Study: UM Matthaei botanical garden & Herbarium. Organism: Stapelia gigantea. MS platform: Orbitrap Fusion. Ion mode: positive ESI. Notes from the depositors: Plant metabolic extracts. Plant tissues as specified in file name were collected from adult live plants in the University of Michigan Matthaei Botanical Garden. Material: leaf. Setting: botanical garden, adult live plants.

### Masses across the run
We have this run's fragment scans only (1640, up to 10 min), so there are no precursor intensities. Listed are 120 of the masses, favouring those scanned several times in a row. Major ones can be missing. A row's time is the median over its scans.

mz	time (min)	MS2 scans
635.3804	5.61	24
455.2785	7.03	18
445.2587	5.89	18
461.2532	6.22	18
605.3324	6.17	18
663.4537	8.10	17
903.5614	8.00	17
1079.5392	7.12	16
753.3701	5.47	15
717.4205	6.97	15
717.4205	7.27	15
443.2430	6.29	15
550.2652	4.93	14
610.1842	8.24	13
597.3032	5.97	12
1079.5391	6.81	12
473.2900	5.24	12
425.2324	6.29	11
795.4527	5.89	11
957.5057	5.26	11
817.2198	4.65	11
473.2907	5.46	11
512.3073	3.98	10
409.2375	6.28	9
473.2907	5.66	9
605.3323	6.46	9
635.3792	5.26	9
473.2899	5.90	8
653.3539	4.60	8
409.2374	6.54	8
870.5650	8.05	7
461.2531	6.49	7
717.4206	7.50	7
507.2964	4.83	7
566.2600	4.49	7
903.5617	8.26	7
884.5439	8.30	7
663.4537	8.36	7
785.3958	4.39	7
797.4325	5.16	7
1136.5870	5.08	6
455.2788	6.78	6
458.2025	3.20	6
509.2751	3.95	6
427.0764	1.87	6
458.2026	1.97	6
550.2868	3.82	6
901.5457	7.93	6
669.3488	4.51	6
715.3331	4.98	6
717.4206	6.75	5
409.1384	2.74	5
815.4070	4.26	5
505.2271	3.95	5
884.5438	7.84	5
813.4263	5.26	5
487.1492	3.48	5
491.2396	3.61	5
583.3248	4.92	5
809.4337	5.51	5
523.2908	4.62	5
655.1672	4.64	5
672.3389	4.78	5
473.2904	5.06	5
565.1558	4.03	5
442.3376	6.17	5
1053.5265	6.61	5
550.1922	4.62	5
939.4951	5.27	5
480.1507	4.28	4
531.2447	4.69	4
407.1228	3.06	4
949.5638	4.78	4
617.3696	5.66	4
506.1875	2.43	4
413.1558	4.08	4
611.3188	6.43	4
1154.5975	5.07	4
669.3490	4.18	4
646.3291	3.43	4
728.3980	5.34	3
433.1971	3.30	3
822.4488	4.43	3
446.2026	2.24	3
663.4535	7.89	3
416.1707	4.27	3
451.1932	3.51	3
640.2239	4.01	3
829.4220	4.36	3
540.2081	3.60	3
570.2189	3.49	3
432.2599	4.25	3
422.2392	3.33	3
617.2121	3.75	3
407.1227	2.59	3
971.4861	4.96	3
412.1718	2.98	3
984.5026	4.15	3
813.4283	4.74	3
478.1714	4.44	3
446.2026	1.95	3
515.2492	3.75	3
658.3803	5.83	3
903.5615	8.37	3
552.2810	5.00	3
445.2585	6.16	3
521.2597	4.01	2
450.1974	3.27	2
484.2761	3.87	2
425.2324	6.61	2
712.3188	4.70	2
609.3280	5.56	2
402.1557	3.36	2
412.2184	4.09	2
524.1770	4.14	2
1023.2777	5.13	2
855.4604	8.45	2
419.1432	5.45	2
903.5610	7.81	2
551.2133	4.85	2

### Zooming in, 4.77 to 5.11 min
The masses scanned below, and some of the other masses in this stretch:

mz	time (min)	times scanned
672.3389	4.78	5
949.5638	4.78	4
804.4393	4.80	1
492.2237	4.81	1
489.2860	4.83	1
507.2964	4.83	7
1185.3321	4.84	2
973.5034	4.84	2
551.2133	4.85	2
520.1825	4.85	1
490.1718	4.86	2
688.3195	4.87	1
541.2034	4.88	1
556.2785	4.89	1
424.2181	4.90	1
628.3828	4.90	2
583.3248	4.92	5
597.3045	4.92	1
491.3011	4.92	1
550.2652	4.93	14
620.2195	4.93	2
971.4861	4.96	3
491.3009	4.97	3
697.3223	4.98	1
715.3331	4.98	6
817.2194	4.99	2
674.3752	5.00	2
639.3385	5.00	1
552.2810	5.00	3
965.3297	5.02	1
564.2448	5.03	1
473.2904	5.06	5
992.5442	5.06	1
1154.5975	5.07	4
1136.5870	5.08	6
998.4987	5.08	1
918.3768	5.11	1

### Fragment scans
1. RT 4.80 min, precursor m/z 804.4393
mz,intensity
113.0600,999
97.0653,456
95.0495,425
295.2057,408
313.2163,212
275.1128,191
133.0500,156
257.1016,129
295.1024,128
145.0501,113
Likely formula C39H62O16 ([M+NH4]+, ion C39H66NO16+). Estimated probability 0.97. Class: Steroids and steroid derivatives.
Peak formulas, by exact mass: m/z 313.2163 C21H29O2+; m/z 295.2057 C21H27O+; m/z 295.1024 C11H19O9+; m/z 275.1128 C12H19O7+; m/z 257.1016 C12H17O6+; m/z 145.0501 C6H9O4+; m/z 133.0500 C5H9O4+; m/z 113.0600 C6H9O2+; m/z 97.0653 C6H9O+; m/z 95.0495 C6H7O+

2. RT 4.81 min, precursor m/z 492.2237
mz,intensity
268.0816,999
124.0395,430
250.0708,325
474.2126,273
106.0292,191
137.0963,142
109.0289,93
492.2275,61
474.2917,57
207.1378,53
The ion is C25H34NO9+. Estimated probability 0.93.
Peak formulas, by exact mass: m/z 492.2275 C25H34NO9+ (precursor); m/z 474.2126 C25H32NO8+; m/z 268.0816 C12H14NO6+; m/z 250.0708 C12H12NO5+; m/z 207.1378 C13H19O2+; m/z 137.0963 C9H13O+; m/z 124.0395 C6H6NO2+; m/z 109.0289 C6H5O2+; m/z 106.0292 C6H4NO+

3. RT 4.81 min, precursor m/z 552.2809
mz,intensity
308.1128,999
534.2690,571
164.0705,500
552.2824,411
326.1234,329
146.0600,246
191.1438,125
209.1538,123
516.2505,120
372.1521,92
Ion formula probably C28H42NO10+. Estimated probability 0.65.
Peak formulas, by exact mass: m/z 552.2824 C28H42NO10+ (precursor); m/z 534.2690 C28H40NO9+; m/z 326.1234 C15H20NO7+; m/z 308.1128 C15H18NO6+; m/z 209.1538 C13H21O2+; m/z 191.1438 C13H19O+; m/z 164.0705 C9H10NO2+; m/z 146.0600 C9H8NO+

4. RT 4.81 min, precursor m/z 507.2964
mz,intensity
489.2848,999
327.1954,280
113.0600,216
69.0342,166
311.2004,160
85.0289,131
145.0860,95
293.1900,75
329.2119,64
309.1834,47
Likely formula C28H42O8 ([M+H]+, ion C28H43O8+). Estimated probability 0.87. Class: Steroids and steroid derivatives.
Structure candidates for C28H42O8 [M+H]+, most likely first: COC1CC(OC2CCC3(C)C(=CCC4C3C(=O)C3(O)OC(C)C5CCC4(O)C53C)C2)OC(C)C1O (0.07); COC1CC(OC2CCC3(C)C(=CCC4(O)C3C(=O)C3OC(C)C5CCC4(O)C35C)C2)OC(C)C1O (0.06); not listed (0.87)
Peak formulas, by exact mass: m/z 489.2848 C28H41O7+; m/z 329.2119 C21H29O3+; m/z 327.1954 C21H27O3+; m/z 311.2004 C21H27O2+; m/z 145.0860 C7H13O3+; m/z 113.0600 C6H9O2+; m/z 85.0289 C4H5O2+; m/z 69.0342 C4H5O+

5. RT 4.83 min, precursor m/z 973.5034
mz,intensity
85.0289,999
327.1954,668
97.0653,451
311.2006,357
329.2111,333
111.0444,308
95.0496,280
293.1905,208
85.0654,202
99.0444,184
Ion formula probably C48H77O20+. Estimated probability 0.51.
Peak formulas, by exact mass: m/z 329.2111 C21H29O3+; m/z 327.1954 C21H27O3+; m/z 311.2006 C21H27O2+; m/z 293.1905 C21H25O+; m/z 111.0444 C6H7O2+; m/z 99.0444 C5H7O2+; m/z 97.0653 C6H9O+; m/z 95.0496 C6H7O+; m/z 85.0654 C5H9O+; m/z 85.0289 C4H5O2+

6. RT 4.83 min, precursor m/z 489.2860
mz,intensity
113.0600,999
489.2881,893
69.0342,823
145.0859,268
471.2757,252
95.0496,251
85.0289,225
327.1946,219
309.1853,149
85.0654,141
Comes out with scan 4, and together they fit one molecule, C28H42O8, as [M+H]+ there and [M+H-H2O]+ here. So this ion is probably C28H41O7+.
Peak formulas, by exact mass: m/z 489.2881 C28H41O7+ (precursor); m/z 471.2757 C28H39O6+; m/z 327.1946 C21H27O3+; m/z 309.1853 C21H25O2+; m/z 145.0859 C7H13O3+; m/z 113.0600 C6H9O2+; m/z 95.0496 C6H7O+; m/z 85.0654 C5H9O+; m/z 85.0289 C4H5O2+; m/z 69.0342 C4H5O+

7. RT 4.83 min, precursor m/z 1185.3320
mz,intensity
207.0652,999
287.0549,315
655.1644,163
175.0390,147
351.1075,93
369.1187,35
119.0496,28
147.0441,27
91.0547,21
Likely formula C55H60O29 ([M+H]+, ion C55H61O29+). Estimated probability 0.81. Class: Flavonoids.
Peak formulas, by exact mass: m/z 351.1075 C17H19O8+; m/z 287.0549 C15H11O6+; m/z 207.0652 C11H11O4+; m/z 175.0390 C10H7O3+

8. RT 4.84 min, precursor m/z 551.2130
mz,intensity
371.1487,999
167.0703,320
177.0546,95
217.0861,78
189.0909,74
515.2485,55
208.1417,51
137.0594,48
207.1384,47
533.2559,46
The ion is C27H35O12+. Estimated probability 0.99.
Peak formulas, by exact mass: m/z 371.1487 C21H23O6+; m/z 217.0861 C13H13O3+; m/z 207.1384 C13H19O2+; m/z 189.0909 C12H13O2+; m/z 177.0546 C10H9O3+; m/z 167.0703 C9H11O3+; m/z 137.0594 C8H9O2+

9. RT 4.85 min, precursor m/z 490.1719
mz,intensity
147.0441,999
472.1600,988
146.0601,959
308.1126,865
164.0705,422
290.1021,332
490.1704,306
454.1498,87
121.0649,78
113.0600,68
Ion formula probably C24H28NO10+. Estimated probability 0.64.
Peak formulas, by exact mass: m/z 490.1704 C24H28NO10+ (precursor); m/z 472.1600 C24H26NO9+; m/z 454.1498 C24H24NO8+; m/z 308.1126 C15H18NO6+; m/z 290.1021 C15H16NO5+; m/z 164.0705 C9H10NO2+; m/z 147.0441 C9H7O2+; m/z 146.0601 C9H8NO+; m/z 121.0649 C8H9O+; m/z 113.0600 C6H9O2+

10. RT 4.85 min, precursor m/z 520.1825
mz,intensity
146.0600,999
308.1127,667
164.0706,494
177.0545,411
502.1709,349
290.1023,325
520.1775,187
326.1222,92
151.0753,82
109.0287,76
Likely formula C25H29NO11 ([M+H]+, ion C25H30NO11+). Estimated probability 0.87.
Peak formulas, by exact mass: m/z 520.1775 C25H30NO11+ (precursor); m/z 502.1709 C25H28NO10+; m/z 326.1222 C15H20NO7+; m/z 308.1127 C15H18NO6+; m/z 290.1023 C15H16NO5+; m/z 177.0545 C10H9O3+; m/z 164.0706 C9H10NO2+; m/z 151.0753 C9H11O2+; m/z 146.0600 C9H8NO+; m/z 109.0287 C6H5O2+

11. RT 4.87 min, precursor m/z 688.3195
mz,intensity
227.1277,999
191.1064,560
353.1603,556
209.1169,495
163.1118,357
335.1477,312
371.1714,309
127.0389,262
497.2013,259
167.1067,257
Candidate ion formulas, none certain: C32H50NO15+, score 0.41.

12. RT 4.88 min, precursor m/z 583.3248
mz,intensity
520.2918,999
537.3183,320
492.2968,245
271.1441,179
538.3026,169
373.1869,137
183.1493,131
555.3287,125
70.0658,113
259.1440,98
Likely formula C30H42N6O6 ([M+H]+, ion C30H43N6O6+). Estimated probability 0.94. Class: Carboxylic acids and derivatives.
Peak formulas, by exact mass: m/z 555.3287 C29H43N6O5+; m/z 538.3026 C29H40N5O5+; m/z 537.3183 C29H41N6O4+; m/z 520.2918 C29H38N5O4+; m/z 492.2968 C28H38N5O3+; m/z 373.1869 C19H25N4O4+; m/z 271.1441 C16H19N2O2+; m/z 259.1440 C15H19N2O2+; m/z 183.1493 C10H19N2O+; m/z 70.0658 C4H8N+

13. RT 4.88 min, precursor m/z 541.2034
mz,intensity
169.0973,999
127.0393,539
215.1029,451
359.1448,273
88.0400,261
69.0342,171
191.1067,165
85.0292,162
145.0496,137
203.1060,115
Small ions: 127.0393 C6H7O3+, 88.0400 C3H6NO2+, 85.0292 C4H5O2+, 69.0342 C4H5O+. Candidate ion formulas, none certain: C24H33N2O12+, score 0.38.

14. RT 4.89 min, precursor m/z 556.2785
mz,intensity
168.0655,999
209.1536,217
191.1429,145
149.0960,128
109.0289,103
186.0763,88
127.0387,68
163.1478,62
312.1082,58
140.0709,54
Small ions: 163.1478 C12H19+, 140.0709 C7H10NO2+, 109.0289 C6H5O2+.

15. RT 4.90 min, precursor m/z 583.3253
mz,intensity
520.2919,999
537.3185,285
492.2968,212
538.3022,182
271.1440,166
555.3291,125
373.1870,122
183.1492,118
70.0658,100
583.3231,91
Likely formula C30H42N6O6 ([M+H]+, ion C30H43N6O6+). Estimated probability 0.94. Class: Carboxylic acids and derivatives.
Peak formulas, by exact mass: m/z 583.3231 C30H43N6O6+ (precursor); m/z 555.3291 C29H43N6O5+; m/z 538.3022 C29H40N5O5+; m/z 537.3185 C29H41N6O4+; m/z 520.2919 C29H38N5O4+; m/z 492.2968 C28H38N5O3+; m/z 373.1870 C19H25N4O4+; m/z 271.1440 C16H19N2O2+; m/z 183.1492 C10H19N2O+; m/z 70.0658 C4H8N+

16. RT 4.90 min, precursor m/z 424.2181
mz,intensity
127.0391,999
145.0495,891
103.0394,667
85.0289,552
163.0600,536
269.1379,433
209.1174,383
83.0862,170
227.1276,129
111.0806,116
Likely formula C18H30O10 ([M+NH4]+, ion C18H34NO10+). Estimated probability 0.95. Class: Saccharolipids.
Structure candidates for C18H30O10 [M+NH4]+, most likely first: CCC=CCCOC1OC(COC(=O)CC(C)(O)CC(=O)O)C(O)C(O)C1O (in silico) (0.16); not listed (0.84)
Peak formulas, by exact mass: m/z 227.1276 C12H19O4+; m/z 209.1174 C12H17O3+; m/z 163.0600 C6H11O5+; m/z 145.0495 C6H9O4+; m/z 127.0391 C6H7O3+; m/z 111.0806 C7H11O+; m/z 103.0394 C4H7O3+; m/z 85.0289 C4H5O2+; m/z 83.0862 C6H11+

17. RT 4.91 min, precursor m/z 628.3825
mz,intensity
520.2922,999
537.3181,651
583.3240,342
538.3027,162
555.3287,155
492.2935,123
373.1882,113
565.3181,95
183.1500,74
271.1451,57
Precursor loses C2H7N to 583.3240, C3H9NO2 to 537.3181.

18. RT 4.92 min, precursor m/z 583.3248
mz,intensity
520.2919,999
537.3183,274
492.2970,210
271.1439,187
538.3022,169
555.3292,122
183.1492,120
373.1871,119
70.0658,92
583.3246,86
Likely formula C30H42N6O6 ([M+H]+, ion C30H43N6O6+). Estimated probability 0.94. Class: Carboxylic acids and derivatives.
Peak formulas, by exact mass: m/z 583.3246 C30H43N6O6+ (precursor); m/z 555.3292 C29H43N6O5+; m/z 538.3022 C29H40N5O5+; m/z 537.3183 C29H41N6O4+; m/z 520.2919 C29H38N5O4+; m/z 492.2970 C28H38N5O3+; m/z 373.1871 C19H25N4O4+; m/z 271.1439 C16H19N2O2+; m/z 183.1492 C10H19N2O+; m/z 70.0658 C4H8N+

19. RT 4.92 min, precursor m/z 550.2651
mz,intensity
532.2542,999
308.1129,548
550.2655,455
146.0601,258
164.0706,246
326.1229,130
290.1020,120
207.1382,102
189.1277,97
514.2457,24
Ion formula probably C28H40NO10+. Estimated probability 0.83.
Peak formulas, by exact mass: m/z 550.2655 C28H40NO10+ (precursor); m/z 532.2542 C28H38NO9+; m/z 326.1229 C15H20NO7+; m/z 308.1129 C15H18NO6+; m/z 290.1020 C15H16NO5+; m/z 207.1382 C13H19O2+; m/z 189.1277 C13H17O+; m/z 164.0706 C9H10NO2+; m/z 146.0601 C9H8NO+

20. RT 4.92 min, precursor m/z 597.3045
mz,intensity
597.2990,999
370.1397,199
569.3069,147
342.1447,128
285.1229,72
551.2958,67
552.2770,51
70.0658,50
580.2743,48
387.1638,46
Small ions: 70.0658 C4H8N+. Often a marker: 70.0658 (proline immonium); isomers are possible.

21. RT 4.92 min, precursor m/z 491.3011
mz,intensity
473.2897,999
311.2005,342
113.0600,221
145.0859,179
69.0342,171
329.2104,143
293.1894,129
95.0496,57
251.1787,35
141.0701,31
Likely formula C28H42O7 ([M+H]+, ion C28H43O7+). Estimated probability 0.91. Class: Steroids and steroid derivatives.
Structure candidates, most likely first: COC1CC(OC2CCC3(C)C(=CCC4C3C(=O)C3OC(C)C5CCC4(O)C35C)C2)OC(C)C1O as [M+H]+ (0.10); COC1CC(OC2CCC3(C)C(=CCC4C3CC(O)C3(C)C(O)(C(C)=O)CCC43O)C2)OC(C)C1O as [M+H-H2O]+ (0.08); COC1CC(OC2CCC3(C)C(=CCC4C3CCC3(C)C5C6COC43OC5CO6)C2)OC(C)C1O as [M+H]+ (0.06); not listed (0.76)
Peak formulas, by exact mass: m/z 473.2897 C28H41O6+; m/z 329.2104 C21H29O3+; m/z 311.2005 C21H27O2+; m/z 145.0859 C7H13O3+; m/z 113.0600 C6H9O2+; m/z 95.0496 C6H7O+; m/z 69.0342 C4H5O+

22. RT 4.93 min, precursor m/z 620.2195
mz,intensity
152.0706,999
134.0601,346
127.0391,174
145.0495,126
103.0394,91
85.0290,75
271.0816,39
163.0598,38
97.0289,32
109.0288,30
The ion is C26H38NO16+. Estimated probability 0.97.
Peak formulas, by exact mass: m/z 152.0706 C8H10NO2+; m/z 145.0495 C6H9O4+; m/z 134.0601 C8H8NO+; m/z 127.0391 C6H7O3+; m/z 103.0394 C4H7O3+; m/z 85.0290 C4H5O2+

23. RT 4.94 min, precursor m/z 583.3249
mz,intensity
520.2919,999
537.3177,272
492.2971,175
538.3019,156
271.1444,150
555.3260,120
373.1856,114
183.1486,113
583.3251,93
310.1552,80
Likely formula C30H42N6O6 ([M+H]+, ion C30H43N6O6+). Estimated probability 0.94. Class: Carboxylic acids and derivatives.
Peak formulas, by exact mass: m/z 583.3251 C30H43N6O6+ (precursor); m/z 538.3019 C29H40N5O5+; m/z 537.3177 C29H41N6O4+; m/z 520.2919 C29H38N5O4+; m/z 492.2971 C28H38N5O3+; m/z 373.1856 C19H25N4O4+; m/z 310.1552 C18H20N3O2+; m/z 271.1444 C16H19N2O2+; m/z 183.1486 C10H19N2O+

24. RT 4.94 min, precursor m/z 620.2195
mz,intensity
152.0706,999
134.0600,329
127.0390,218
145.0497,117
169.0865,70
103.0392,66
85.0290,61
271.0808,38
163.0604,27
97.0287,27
The ion is C26H38NO16+. Estimated probability 0.97.
Peak formulas, by exact mass: m/z 169.0865 C9H13O3+; m/z 152.0706 C8H10NO2+; m/z 145.0497 C6H9O4+; m/z 134.0600 C8H8NO+; m/z 127.0390 C6H7O3+; m/z 103.0392 C4H7O3+; m/z 85.0290 C4H5O2+

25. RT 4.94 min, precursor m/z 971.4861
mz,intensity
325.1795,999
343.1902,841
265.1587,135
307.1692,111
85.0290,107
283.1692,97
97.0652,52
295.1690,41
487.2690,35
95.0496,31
The ion is C48H75O20+. Estimated probability 0.96.
Peak formulas, by exact mass: m/z 343.1902 C21H27O4+; m/z 325.1795 C21H25O3+; m/z 307.1692 C21H23O2+; m/z 295.1690 C20H23O2+; m/z 283.1692 C19H23O2+; m/z 265.1587 C19H21O+; m/z 97.0652 C6H9O+; m/z 85.0290 C4H5O2+

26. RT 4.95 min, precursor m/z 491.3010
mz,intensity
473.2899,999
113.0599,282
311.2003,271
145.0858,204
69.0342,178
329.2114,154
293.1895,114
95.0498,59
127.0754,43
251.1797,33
Likely formula C28H42O7 ([M+H]+, ion C28H43O7+). Estimated probability 0.91. Class: Steroids and steroid derivatives.
Structure candidates, most likely first: COC1CC(OC2CCC3(C)C(=CCC4C3C(=O)C3OC(C)C5CCC4(O)C35C)C2)OC(C)C1O as [M+H]+ (0.10); COC1CC(OC2CCC3(C)C(=CCC4C3CC(O)C3(C)C(O)(C(C)=O)CCC43O)C2)OC(C)C1O as [M+H-H2O]+ (0.08); COC1CC(OC2CCC3(C)C(=CCC4C3CCC3(C)C5C6COC43OC5CO6)C2)OC(C)C1O as [M+H]+ (0.06); not listed (0.76)
Peak formulas, by exact mass: m/z 473.2899 C28H41O6+; m/z 329.2114 C21H29O3+; m/z 311.2003 C21H27O2+; m/z 145.0858 C7H13O3+; m/z 127.0754 C7H11O2+; m/z 113.0599 C6H9O2+; m/z 95.0498 C6H7O+; m/z 69.0342 C4H5O+

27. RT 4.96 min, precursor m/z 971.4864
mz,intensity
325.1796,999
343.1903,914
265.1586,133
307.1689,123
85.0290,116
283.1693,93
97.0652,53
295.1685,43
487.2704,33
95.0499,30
The ion is C48H75O20+. Estimated probability 0.96.
Peak formulas, by exact mass: m/z 343.1903 C21H27O4+; m/z 325.1796 C21H25O3+; m/z 307.1689 C21H23O2+; m/z 295.1685 C20H23O2+; m/z 283.1693 C19H23O2+; m/z 265.1586 C19H21O+; m/z 97.0652 C6H9O+; m/z 85.0290 C4H5O2+

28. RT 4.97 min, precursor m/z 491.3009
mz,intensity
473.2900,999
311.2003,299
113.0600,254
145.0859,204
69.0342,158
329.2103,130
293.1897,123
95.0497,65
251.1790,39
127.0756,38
Likely formula C28H42O7 ([M+H]+, ion C28H43O7+). Estimated probability 0.91. Class: Steroids and steroid derivatives.
Structure candidates, most likely first: COC1CC(OC2CCC3(C)C(=CCC4C3C(=O)C3OC(C)C5CCC4(O)C35C)C2)OC(C)C1O as [M+H]+ (0.10); COC1CC(OC2CCC3(C)C(=CCC4C3CC(O)C3(C)C(O)(C(C)=O)CCC43O)C2)OC(C)C1O as [M+H-H2O]+ (0.08); COC1CC(OC2CCC3(C)C(=CCC4C3CCC3(C)C5C6COC43OC5CO6)C2)OC(C)C1O as [M+H]+ (0.06); not listed (0.76)
Peak formulas, by exact mass: m/z 473.2900 C28H41O6+; m/z 329.2103 C21H29O3+; m/z 311.2003 C21H27O2+; m/z 145.0859 C7H13O3+; m/z 113.0600 C6H9O2+; m/z 95.0497 C6H7O+; m/z 69.0342 C4H5O+

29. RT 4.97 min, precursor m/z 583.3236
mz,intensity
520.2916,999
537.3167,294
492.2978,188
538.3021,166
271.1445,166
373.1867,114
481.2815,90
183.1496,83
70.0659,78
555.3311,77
Likely formula C30H42N6O6 ([M+H]+, ion C30H43N6O6+). Estimated probability 0.92. Class: Carboxylic acids and derivatives.
Peak formulas, by exact mass: m/z 555.3311 C29H43N6O5+; m/z 538.3021 C29H40N5O5+; m/z 537.3167 C29H41N6O4+; m/z 520.2916 C29H38N5O4+; m/z 492.2978 C28H38N5O3+; m/z 481.2815 C27H37N4O4+; m/z 373.1867 C19H25N4O4+; m/z 271.1445 C16H19N2O2+; m/z 183.1496 C10H19N2O+; m/z 70.0659 C4H8N+

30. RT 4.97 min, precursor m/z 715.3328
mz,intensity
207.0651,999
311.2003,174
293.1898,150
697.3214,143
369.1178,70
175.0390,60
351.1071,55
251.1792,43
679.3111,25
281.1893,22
Precursor loses H2O to 697.3214. Candidate ion formulas, none certain: C38H51O13+, score 0.85. If right, neutral C38H50O13, [M+H]+. If C38H51O13+: fragment formulas: 697.3214 C38H49O12+, 369.1178 C17H21O9+, 351.1071 C17H19O8+, 311.2003 C21H27O2+, 293.1898 C21H25O+, 251.1792 C19H23+, 207.0651 C11H11O4+, 175.0390 C10H7O3+.

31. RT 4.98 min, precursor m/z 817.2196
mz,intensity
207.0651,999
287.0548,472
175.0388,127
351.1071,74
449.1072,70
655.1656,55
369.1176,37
Tentatively COc1cc(C=CC(=O)OCC2OC(Oc3cc(O)c4c(=O)c(OC5OC(CO)C(O)C(O)C5O)c(-c5ccc(O)cc5)oc4c3)C(O)C(O)C2O)cc(OC)c1O or a related isomer (C38H40O20, [M+H]+). Estimated probability 0.53. Class: Flavonoids.
Structure candidates for C38H40O20 [M+H]+, most likely first: COc1cc(C=CC(=O)OCC2OC(Oc3cc(O)c4c(=O)c(OC5OC(CO)C(O)C(O)C5O)c(-c5ccc(O)cc5)oc4c3)C(O)C(O)C2O)cc(OC)c1O (0.24); COc1cc(C=CC(=O)OCC2OC(Oc3ccc(-c4oc5cc(O)cc(O)c5c(=O)c4OC4OC(CO)C(O)C(O)C4O)cc3)C(O)C(O)C2O)cc(OC)c1O (0.13); COc1cc(C=CC(=O)OC2C(COC3OC(CO)C(O)C(O)C3O)OC(Oc3cc4c(O)cc(=O)cc-4oc3-c3ccc(O)c(O)c3)C(O)C2O)cc(OC)c1O (0.10); COc1cc(C=CC(=O)OCC2OC(Oc3c(-c4ccc(O)cc4)oc4cc(OC5OC(CO)C(O)C(O)C5O)cc(O)c4c3=O)C(O)C(O)C2O)cc(OC)c1O (0.09); COc1cc(C=CC(=O)OC2C(Oc3c(-c4ccc(OC5OC(CO)C(O)C(O)C5O)cc4)oc4cc(O)cc(O)c4c3=O)OC(CO)C(O)C2O)cc(OC)c1O (0.05); not listed (0.39)
Peak formulas, by exact mass: m/z 655.1656 C32H31O15+; m/z 449.1072 C21H21O11+; m/z 351.1071 C17H19O8+; m/z 287.0548 C15H11O6+; m/z 207.0651 C11H11O4+; m/z 175.0388 C10H7O3+

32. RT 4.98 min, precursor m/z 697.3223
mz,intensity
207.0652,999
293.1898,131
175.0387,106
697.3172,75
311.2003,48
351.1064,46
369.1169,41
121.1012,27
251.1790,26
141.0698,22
Candidate ion formulas, none certain: C38H49O12+, score 0.67. If right, neutral C38H48O12, [M+H]+. If C38H49O12+: fragments: 369.1169 C17H21O9+, 351.1064 C17H19O8+, 311.2003 C21H27O2+, 293.1898 C21H25O+, 207.0652 C11H11O4+, 175.0387 C10H7O3+.

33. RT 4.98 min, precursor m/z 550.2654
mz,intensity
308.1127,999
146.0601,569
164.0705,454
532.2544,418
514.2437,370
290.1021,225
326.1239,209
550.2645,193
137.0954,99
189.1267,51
Ion formula probably C28H40NO10+. Estimated probability 0.83.
Peak formulas, by exact mass: m/z 550.2645 C28H40NO10+ (precursor); m/z 532.2544 C28H38NO9+; m/z 514.2437 C28H36NO8+; m/z 326.1239 C15H20NO7+; m/z 308.1127 C15H18NO6+; m/z 290.1021 C15H16NO5+; m/z 189.1267 C13H17O+; m/z 164.0705 C9H10NO2+; m/z 146.0601 C9H8NO+; m/z 137.0954 C9H13O+

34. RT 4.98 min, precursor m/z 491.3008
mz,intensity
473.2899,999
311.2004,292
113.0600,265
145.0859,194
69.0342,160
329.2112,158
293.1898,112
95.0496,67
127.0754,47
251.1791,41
Likely formula C28H42O7 ([M+H]+, ion C28H43O7+). Estimated probability 0.91. Class: Steroids and steroid derivatives.
Structure candidates, most likely first: COC1CC(OC2CCC3(C)C(=CCC4C3C(=O)C3OC(C)C5CCC4(O)C35C)C2)OC(C)C1O as [M+H]+ (0.10); COC1CC(OC2CCC3(C)C(=CCC4C3CC(O)C3(C)C(O)(C(C)=O)CCC43O)C2)OC(C)C1O as [M+H-H2O]+ (0.08); COC1CC(OC2CCC3(C)C(=CCC4C3CCC3(C)C5C6COC43OC5CO6)C2)OC(C)C1O as [M+H]+ (0.06); not listed (0.76)
Peak formulas, by exact mass: m/z 473.2899 C28H41O6+; m/z 329.2112 C21H29O3+; m/z 311.2004 C21H27O2+; m/z 251.1791 C19H23+; m/z 145.0859 C7H13O3+; m/z 127.0754 C7H11O2+; m/z 113.0600 C6H9O2+; m/z 95.0496 C6H7O+; m/z 69.0342 C4H5O+

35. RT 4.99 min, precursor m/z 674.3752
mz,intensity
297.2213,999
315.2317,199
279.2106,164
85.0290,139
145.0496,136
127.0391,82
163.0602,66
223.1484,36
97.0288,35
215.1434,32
Tentatively Carumbelloside I, CC(=O)C1CCC2(O)C3CC=C4CC(OC5OC(COC6OC(CO)C(O)C(O)C6O)C(O)C(O)C5O)CCC4(C)C3CCC12C or a related isomer (C33H52O13, [M+NH4]+). Estimated probability 0.52. Class: Steroids and steroid derivatives.
Structure candidates for C33H52O13 [M+NH4]+, most likely first: Carumbelloside I, CC(=O)C1CCC2(O)C3CC=C4CC(OC5OC(COC6OC(CO)C(O)C(O)C6O)C(O)C(O)C5O)CCC4(C)C3CCC12C (0.19); CC(=O)C1CCC2(O)C3CC=C4CC(OC5OC(CO)C(OC6OC(CO)C(O)C(O)C6O)C(O)C5O)CCC4(C)C3CCC12C (0.16); not listed (0.65)
Peak formulas, by exact mass: m/z 315.2317 C21H31O2+; m/z 297.2213 C21H29O+; m/z 279.2106 C21H27+; m/z 163.0602 C6H11O5+; m/z 145.0496 C6H9O4+; m/z 127.0391 C6H7O3+; m/z 85.0290 C4H5O2+

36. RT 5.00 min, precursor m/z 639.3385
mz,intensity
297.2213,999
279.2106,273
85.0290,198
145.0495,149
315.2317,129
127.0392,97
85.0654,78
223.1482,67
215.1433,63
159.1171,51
Comes out with scan 35, and together they fit one molecule, C33H52O13, as [M+NH4]+ there and [M+H-H2O]+ here. The ion is then C33H51O12+.
Peak formulas, by exact mass: m/z 315.2317 C21H31O2+; m/z 297.2213 C21H29O+; m/z 279.2106 C21H27+; m/z 223.1482 C17H19+; m/z 215.1433 C15H19O+; m/z 159.1171 C12H15+; m/z 145.0495 C6H9O4+; m/z 127.0392 C6H7O3+; m/z 85.0654 C5H9O+; m/z 85.0290 C4H5O2+

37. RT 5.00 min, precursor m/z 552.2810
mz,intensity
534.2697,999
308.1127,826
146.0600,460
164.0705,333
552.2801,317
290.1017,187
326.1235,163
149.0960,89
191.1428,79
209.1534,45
Ion formula probably C28H42NO10+. Estimated probability 0.65.
Peak formulas, by exact mass: m/z 552.2801 C28H42NO10+ (precursor); m/z 534.2697 C28H40NO9+; m/z 326.1235 C15H20NO7+; m/z 308.1127 C15H18NO6+; m/z 290.1017 C15H16NO5+; m/z 209.1534 C13H21O2+; m/z 191.1428 C13H19O+; m/z 164.0705 C9H10NO2+; m/z 149.0960 C10H13O+; m/z 146.0600 C9H8NO+

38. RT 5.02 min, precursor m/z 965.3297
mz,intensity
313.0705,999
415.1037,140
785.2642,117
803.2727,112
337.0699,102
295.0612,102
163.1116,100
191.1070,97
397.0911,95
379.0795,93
Likely formula C45H56O23 ([M+H]+, ion C45H57O23+). Estimated probability 0.80. Class: Flavonoids.
Structure candidates for C45H56O23 [M+H]+, most likely first: Epimedin K, COc1ccc(-c2oc3c(CC=C(C)C)c(OC4OC(CO)C(O)C(O)C4O)cc(O)c3c(=O)c2OC2OC(C)C(OC(C)=O)C(OC3OC(COC(C)=O)C(O)C(O)C3OC(C)=O)C2O)cc1 (0.20); COc1ccc(-c2oc3c(CC=C(C)C)c(OC4OC(CO)C(O)C(O)C4O)cc(O)c3c(=O)c2OC2OC(C)C(OC(C)=O)C(O)C2OC2OC(COC(C)=O)C(O)C(OC(C)=O)C2O)cc1 (0.10); not listed (0.70)
Peak formulas, by exact mass: m/z 803.2727 C39H47O18+; m/z 785.2642 C39H45O17+; m/z 415.1037 C21H19O9+; m/z 397.0911 C21H17O8+; m/z 337.0699 C19H13O6+; m/z 313.0705 C17H13O6+; m/z 295.0612 C17H11O5+; m/z 191.1070 C12H15O2+; m/z 163.1116 C11H15O+

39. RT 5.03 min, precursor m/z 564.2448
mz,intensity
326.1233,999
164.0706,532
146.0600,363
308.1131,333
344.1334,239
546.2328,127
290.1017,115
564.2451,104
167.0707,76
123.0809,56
Precursor loses H2O to 546.2328. Candidate ion formulas, none certain: C28H38NO11+, score 0.83. If C28H38NO11+: assigned ions: 546.2328 C28H36NO10+, 344.1334 C15H22NO8+, 326.1233 C15H20NO7+, 308.1131 C15H18NO6+, 290.1017 C15H16NO5+, 167.0707 C9H11O3+, 164.0706 C9H10NO2+, 146.0600 C9H8NO+, 123.0809 C8H11O+.

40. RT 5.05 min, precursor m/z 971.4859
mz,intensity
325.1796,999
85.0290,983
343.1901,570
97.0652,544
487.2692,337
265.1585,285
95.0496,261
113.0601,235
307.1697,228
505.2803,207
Likely formula C48H74O20 ([M+H]+, ion C48H75O20+). Estimated probability 0.88.
Peak formulas, by exact mass: m/z 505.2803 C28H41O8+; m/z 487.2692 C28H39O7+; m/z 343.1901 C21H27O4+; m/z 325.1796 C21H25O3+; m/z 307.1697 C21H23O2+; m/z 265.1585 C19H21O+; m/z 113.0601 C6H9O2+; m/z 97.0652 C6H9O+; m/z 95.0496 C6H7O+; m/z 85.0290 C4H5O2+

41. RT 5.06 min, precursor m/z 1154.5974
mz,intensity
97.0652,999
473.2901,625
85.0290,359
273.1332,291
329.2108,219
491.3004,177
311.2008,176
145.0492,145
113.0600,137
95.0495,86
Likely formula C54H88O25 ([M+NH4]+, ion C54H92NO25+). Estimated probability 0.92.
Peak formulas, by exact mass: m/z 491.3004 C28H43O7+; m/z 473.2901 C28H41O6+; m/z 329.2108 C21H29O3+; m/z 311.2008 C21H27O2+; m/z 273.1332 C13H21O6+; m/z 145.0492 C6H9O4+; m/z 113.0600 C6H9O2+; m/z 97.0652 C6H9O+; m/z 95.0495 C6H7O+; m/z 85.0290 C4H5O2+

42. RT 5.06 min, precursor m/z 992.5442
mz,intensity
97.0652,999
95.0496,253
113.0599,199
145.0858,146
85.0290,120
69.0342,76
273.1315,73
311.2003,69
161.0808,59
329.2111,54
Likely formula C48H78O20 ([M+NH4]+, ion C48H82NO20+). Estimated probability 0.79. Class: Steroids and steroid derivatives.
Peak formulas, by exact mass: m/z 329.2111 C21H29O3+; m/z 311.2003 C21H27O2+; m/z 161.0808 C7H13O4+; m/z 145.0858 C7H13O3+; m/z 113.0599 C6H9O2+; m/z 97.0652 C6H9O+; m/z 95.0496 C6H7O+; m/z 85.0290 C4H5O2+; m/z 69.0342 C4H5O+

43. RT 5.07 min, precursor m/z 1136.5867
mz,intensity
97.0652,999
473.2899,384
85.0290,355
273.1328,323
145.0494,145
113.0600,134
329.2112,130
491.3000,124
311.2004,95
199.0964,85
Likely formula C54H86O24 ([M+NH4]+, ion C54H90NO24+). Estimated probability 0.95. Class: Steroids and steroid derivatives.
Structure candidates for C54H86O24 [M+NH4]+, most likely first: CCC(C)C(=O)OC1C2C3(C)CCC(OC4CC(OC)C(OC5OC(C)C(OC6OC(CO)C(OC7OC(CO)C(O)C(O)C7O)C(O)C6O)C(OC)C5O)C(C)O4)CC3CCC23OC32CCC(C(C)=O)C2(C)C1OC(C)=O (0.11); not listed (0.89)
Peak formulas, by exact mass: m/z 491.3000 C28H43O7+; m/z 473.2899 C28H41O6+; m/z 329.2112 C21H29O3+; m/z 311.2004 C21H27O2+; m/z 273.1328 C13H21O6+; m/z 199.0964 C10H15O4+; m/z 145.0494 C6H9O4+; m/z 113.0600 C6H9O2+; m/z 97.0652 C6H9O+; m/z 85.0290 C4H5O2+

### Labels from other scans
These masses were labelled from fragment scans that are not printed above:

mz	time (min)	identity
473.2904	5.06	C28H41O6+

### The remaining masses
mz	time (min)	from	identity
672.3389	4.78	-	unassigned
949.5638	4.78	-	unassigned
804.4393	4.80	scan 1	probably C39H62O16 [M+NH4]+
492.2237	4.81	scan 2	C25H34NO9+
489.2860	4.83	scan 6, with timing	probably [M+H-H2O]+ of the molecule that gives 507.2964 (C28H42O8)
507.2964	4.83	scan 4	probably C28H42O8 [M+H]+
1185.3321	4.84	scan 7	probably C55H60O29 [M+H]+
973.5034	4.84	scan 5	tentatively C48H77O20+
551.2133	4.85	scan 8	C27H35O12+
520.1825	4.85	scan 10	probably C25H29NO11 [M+H]+
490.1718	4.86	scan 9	tentatively C24H28NO10+
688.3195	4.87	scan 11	unassigned
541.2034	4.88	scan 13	unassigned
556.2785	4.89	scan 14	unassigned
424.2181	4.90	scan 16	probably C18H30O10 [M+NH4]+
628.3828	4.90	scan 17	unassigned
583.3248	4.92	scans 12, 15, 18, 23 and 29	probably C30H42N6O6 [M+H]+
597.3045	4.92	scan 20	unassigned
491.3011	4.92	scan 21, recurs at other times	probably C28H42O7 [M+H]+ (perhaps background, or a peak's tail)
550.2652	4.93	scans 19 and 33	tentatively C28H40NO10+
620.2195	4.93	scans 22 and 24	C26H38NO16+
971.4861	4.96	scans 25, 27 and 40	probably C48H74O20 [M+H]+
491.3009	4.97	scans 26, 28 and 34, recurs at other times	probably C28H42O7 [M+H]+ (perhaps background, or a peak's tail)
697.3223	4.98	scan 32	unassigned
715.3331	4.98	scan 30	unassigned
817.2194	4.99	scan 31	tentatively COc1cc(C=CC(=O)OCC2OC(Oc3cc(O)c4c(=O)c(OC5OC(CO)C(O)C(O)C5O)c(-c5ccc(O)cc5)oc4c3)C(O)C(O)C2O)cc(OC)c1O or an isomer, C38H40O20 [M+H]+
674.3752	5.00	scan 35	tentatively Carumbelloside I or an isomer, C33H52O13 [M+NH4]+
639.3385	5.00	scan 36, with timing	probably [M+H-H2O]+ of the molecule that gives 674.3752 (tentatively Carumbelloside I or an isomer)
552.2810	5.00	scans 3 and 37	tentatively C28H42NO10+
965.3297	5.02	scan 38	probably C45H56O23 [M+H]+
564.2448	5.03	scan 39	unassigned
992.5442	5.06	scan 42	probably C48H78O20 [M+NH4]+
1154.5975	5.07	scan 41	probably C54H88O25 [M+NH4]+
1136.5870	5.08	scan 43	probably C54H86O24 [M+NH4]+
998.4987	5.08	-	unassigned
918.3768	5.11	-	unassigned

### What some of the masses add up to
- At 4.83 min, 2 masses probably come from one molecule, C28H42O8: 507.2964 [M+H]+ and 489.2860 [M+H-H2O]+.
- At 5.00 min, 2 masses probably come from one molecule, tentatively Carumbelloside I or an isomer (C33H52O13): 674.3752 [M+NH4]+ and 639.3385 [M+H-H2O]+.